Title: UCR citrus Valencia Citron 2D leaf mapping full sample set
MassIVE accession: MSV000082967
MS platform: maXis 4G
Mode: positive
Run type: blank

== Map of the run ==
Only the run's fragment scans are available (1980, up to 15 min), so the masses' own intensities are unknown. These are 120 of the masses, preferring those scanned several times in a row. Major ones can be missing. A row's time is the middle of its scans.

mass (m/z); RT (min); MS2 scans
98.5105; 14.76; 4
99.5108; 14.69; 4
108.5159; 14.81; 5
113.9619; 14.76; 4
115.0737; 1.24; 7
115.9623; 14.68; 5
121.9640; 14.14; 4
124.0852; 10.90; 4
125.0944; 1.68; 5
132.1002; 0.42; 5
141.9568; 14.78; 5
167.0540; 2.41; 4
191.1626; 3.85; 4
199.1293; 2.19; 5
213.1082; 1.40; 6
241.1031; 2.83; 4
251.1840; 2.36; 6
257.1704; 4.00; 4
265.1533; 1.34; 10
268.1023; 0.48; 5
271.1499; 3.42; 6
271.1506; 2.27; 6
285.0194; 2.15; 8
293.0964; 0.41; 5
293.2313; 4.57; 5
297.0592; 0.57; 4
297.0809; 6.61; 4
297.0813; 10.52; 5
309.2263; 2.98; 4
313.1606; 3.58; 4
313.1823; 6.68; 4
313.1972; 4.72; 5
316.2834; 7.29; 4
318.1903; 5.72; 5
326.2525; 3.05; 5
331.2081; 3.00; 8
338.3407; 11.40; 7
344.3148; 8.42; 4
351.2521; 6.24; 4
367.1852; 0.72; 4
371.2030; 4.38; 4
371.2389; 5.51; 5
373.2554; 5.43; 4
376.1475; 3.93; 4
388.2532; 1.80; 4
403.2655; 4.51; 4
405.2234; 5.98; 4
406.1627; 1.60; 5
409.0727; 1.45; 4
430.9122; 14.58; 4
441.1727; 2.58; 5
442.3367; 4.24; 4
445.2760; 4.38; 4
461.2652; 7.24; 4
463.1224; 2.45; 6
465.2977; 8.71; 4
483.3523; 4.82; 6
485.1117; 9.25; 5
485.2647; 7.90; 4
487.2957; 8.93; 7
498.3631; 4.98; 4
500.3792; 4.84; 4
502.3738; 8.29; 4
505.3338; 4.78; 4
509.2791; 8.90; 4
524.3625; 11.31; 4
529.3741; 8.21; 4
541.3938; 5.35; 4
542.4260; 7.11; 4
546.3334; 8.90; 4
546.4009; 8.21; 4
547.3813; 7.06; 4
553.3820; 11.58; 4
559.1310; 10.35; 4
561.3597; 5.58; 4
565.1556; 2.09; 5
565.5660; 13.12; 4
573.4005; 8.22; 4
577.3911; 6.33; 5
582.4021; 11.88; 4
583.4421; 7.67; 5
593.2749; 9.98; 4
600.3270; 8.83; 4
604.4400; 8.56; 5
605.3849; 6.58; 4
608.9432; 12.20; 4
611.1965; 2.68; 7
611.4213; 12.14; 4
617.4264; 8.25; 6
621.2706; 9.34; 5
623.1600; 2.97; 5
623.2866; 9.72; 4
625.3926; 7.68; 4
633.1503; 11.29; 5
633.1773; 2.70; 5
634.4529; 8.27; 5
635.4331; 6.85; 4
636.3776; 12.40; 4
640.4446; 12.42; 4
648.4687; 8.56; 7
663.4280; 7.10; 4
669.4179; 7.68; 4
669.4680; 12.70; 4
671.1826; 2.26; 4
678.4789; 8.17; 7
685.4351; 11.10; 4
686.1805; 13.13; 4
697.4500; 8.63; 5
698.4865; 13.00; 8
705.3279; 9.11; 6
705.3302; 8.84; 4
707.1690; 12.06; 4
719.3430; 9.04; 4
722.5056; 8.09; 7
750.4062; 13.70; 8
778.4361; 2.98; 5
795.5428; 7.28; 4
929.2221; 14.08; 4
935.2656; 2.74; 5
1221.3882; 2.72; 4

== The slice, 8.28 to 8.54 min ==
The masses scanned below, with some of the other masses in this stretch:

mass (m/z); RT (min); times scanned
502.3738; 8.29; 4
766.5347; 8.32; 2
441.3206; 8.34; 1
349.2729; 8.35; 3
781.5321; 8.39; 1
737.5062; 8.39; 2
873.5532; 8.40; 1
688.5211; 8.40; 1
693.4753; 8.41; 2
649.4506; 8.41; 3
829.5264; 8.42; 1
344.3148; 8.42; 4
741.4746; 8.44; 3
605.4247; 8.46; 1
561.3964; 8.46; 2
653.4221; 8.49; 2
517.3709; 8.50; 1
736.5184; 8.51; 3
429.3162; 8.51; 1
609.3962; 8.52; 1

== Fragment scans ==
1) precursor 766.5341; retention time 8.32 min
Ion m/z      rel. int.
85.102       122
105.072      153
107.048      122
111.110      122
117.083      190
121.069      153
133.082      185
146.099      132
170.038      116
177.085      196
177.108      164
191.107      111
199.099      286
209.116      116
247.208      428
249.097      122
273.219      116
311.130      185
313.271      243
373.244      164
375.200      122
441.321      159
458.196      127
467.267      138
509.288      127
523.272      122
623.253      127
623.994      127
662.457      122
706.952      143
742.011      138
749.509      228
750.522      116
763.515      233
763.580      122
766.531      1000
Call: Neutral losses: NH3 to 749.509. Ion formula probably C39H76NO13+. This scan alone may not settle the call.

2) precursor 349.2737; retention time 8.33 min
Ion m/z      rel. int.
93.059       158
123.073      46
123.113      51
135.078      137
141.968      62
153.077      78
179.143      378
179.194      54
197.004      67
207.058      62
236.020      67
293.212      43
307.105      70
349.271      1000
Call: Neutral losses: C4H8 to 293.212. Ion formula probably C22H37O3+.

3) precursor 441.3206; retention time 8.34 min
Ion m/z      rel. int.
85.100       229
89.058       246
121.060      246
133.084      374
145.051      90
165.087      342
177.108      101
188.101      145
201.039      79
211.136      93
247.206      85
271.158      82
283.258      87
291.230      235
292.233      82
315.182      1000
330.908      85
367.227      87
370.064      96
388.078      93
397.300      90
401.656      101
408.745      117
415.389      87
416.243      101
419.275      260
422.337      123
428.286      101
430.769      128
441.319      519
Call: Ion formula probably C25H45O6+.

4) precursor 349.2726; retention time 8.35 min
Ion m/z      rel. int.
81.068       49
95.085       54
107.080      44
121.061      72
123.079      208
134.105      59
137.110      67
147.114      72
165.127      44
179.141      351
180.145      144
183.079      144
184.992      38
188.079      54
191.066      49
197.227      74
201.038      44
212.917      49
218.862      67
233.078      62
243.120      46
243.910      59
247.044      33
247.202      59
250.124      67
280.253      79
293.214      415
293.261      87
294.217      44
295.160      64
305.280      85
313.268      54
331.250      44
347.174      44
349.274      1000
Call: The ion is C22H37O3+. This scan alone may not settle the call.

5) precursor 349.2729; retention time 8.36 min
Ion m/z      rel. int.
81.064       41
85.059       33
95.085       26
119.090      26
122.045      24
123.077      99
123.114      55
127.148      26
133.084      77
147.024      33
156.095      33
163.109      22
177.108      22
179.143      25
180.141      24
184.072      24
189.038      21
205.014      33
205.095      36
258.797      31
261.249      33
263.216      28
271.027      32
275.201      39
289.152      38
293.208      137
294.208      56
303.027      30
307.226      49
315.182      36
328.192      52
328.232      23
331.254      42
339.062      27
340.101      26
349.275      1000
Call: Neutral losses: C3H6 to 307.226, C4H8 to 293.208. Ion formula probably C22H37O3+. This scan alone may not settle the call.

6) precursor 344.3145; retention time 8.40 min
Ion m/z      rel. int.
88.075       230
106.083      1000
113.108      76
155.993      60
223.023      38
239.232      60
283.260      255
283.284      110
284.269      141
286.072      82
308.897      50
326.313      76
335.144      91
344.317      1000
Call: Ion formula probably C20H42NO3+. This scan alone may not settle the call.

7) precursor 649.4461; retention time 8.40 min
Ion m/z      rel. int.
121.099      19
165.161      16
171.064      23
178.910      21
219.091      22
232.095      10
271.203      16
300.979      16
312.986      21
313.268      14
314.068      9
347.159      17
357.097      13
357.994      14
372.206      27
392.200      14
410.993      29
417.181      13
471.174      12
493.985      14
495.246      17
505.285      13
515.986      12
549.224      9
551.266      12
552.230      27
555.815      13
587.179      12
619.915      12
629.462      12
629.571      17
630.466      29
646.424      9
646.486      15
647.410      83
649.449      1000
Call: Ion formula probably C32H66NaO11+. Another ion of the same compound would help confirm this.

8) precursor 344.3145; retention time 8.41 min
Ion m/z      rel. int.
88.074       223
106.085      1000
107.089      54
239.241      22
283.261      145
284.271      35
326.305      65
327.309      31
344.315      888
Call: The ion is C20H42NO3+. (p = 1.00) Likely class: Fatty Acyls.

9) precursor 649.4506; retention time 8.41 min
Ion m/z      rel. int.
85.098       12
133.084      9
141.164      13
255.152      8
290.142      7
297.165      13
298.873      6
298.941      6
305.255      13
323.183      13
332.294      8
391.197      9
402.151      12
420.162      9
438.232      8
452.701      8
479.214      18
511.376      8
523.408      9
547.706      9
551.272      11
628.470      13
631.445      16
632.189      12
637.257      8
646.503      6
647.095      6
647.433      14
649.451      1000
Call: Ion formula probably C32H66NaO11+. Another ion of the same compound would help confirm this.

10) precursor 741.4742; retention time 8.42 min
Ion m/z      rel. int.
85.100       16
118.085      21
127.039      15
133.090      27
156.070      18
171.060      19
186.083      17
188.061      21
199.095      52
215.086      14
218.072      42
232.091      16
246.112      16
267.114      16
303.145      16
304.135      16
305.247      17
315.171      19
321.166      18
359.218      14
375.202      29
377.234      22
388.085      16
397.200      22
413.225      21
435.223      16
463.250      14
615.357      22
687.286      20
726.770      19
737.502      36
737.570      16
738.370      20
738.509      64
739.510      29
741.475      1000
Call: Small ions: 118.085 C5H12NO2+, 85.100 C6H13+.

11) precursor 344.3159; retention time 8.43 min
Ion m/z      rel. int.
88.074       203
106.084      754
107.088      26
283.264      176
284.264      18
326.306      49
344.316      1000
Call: Ion formula probably C20H42NO3+. This scan alone may not settle the call.

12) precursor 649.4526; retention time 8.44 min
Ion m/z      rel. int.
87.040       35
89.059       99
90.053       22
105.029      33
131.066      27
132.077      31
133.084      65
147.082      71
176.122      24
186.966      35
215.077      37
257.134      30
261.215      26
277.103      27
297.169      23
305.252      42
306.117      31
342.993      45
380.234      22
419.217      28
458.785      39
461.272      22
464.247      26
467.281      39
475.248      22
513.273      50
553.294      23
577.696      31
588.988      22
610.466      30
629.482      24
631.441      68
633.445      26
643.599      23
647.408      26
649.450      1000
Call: Neutral losses: H2O to 631.441. Ion formula probably C32H66NaO11+. Another ion of the same compound would help confirm this.

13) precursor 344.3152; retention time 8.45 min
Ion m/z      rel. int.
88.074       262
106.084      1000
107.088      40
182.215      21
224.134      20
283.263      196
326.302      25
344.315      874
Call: Ion formula probably C20H42NO3+. This scan alone may not settle the call. Much of the strong signal is not assigned to this ion.

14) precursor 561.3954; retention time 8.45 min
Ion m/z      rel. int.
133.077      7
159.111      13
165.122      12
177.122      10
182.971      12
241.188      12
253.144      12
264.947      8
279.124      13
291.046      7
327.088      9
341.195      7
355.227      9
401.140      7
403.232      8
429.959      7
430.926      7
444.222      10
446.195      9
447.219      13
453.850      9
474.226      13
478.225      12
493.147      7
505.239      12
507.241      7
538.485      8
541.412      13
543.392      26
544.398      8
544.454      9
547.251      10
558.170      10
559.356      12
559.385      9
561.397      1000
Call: Ion formula probably C28H58NaO9+. Another ion of the same compound would help confirm this.

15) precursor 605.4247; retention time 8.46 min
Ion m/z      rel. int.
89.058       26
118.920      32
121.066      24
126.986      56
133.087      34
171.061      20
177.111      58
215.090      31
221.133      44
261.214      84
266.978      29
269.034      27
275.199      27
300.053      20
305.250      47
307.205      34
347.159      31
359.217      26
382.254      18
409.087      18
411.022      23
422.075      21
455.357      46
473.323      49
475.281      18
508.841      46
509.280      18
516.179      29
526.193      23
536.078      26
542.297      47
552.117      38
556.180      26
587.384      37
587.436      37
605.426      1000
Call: Ion formula probably C30H62NaO10+. Another ion of the same compound would help confirm this.

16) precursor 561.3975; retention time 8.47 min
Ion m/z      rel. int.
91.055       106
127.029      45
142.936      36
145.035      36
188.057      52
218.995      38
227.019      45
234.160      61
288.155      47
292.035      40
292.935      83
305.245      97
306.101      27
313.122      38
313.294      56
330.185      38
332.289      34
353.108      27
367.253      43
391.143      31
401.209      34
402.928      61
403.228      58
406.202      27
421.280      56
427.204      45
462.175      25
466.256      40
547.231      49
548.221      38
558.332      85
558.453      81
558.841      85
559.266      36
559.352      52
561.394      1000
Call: Ion formula probably C28H58NaO9+. Another ion of the same compound would help confirm this.

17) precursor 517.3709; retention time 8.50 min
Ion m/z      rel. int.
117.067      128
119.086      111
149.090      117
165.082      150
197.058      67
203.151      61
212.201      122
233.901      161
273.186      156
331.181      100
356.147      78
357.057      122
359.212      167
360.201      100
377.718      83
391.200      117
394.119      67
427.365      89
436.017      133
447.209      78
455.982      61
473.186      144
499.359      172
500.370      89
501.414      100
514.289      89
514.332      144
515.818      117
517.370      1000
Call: Neutral losses: H2O to 499.359. The ion is C26H54NaO8+. Another ion of the same compound would help confirm this.

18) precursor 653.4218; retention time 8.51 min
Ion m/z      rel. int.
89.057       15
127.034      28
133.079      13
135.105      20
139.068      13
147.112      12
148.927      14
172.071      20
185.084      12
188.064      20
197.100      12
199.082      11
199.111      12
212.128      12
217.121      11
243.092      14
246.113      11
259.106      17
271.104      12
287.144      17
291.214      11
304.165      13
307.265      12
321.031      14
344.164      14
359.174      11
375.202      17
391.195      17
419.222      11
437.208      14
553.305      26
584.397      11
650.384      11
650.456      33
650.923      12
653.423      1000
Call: Ion formula probably C34H62NaO10+. Another ion of the same compound would help confirm this.

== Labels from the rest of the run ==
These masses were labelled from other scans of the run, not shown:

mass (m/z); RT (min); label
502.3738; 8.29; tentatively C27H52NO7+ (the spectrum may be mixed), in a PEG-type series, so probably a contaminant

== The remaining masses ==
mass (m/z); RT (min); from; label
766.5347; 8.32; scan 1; tentatively C39H76NO13+, in a PEG-type series, so probably a contaminant
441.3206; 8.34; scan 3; tentatively C25H45O6+, in a PEG-type series, so probably a contaminant
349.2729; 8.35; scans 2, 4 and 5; tentatively C22H37O3+
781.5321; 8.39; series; probably an ethoxylated polymer, in a series with steps of C2H4O
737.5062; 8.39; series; probably an ethoxylated polymer, in a series with steps of C2H4O
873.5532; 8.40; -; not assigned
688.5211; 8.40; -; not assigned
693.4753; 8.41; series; probably an ethoxylated polymer, in a series with steps of C2H4O
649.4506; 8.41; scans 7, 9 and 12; tentatively C32H66NaO11+, in a PEG-type series, so probably a contaminant
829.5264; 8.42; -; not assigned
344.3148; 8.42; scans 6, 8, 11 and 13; tentatively C20H42NO3+
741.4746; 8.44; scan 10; not assigned
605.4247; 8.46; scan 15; tentatively C30H62NaO10+, in a PEG-type series, so probably a contaminant
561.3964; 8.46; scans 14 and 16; tentatively C28H58NaO9+, in a PEG-type series, so probably a contaminant
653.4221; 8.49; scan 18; tentatively C34H62NaO10+
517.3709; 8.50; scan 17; probably C26H54NaO8+, in a PEG-type series, so probably a contaminant
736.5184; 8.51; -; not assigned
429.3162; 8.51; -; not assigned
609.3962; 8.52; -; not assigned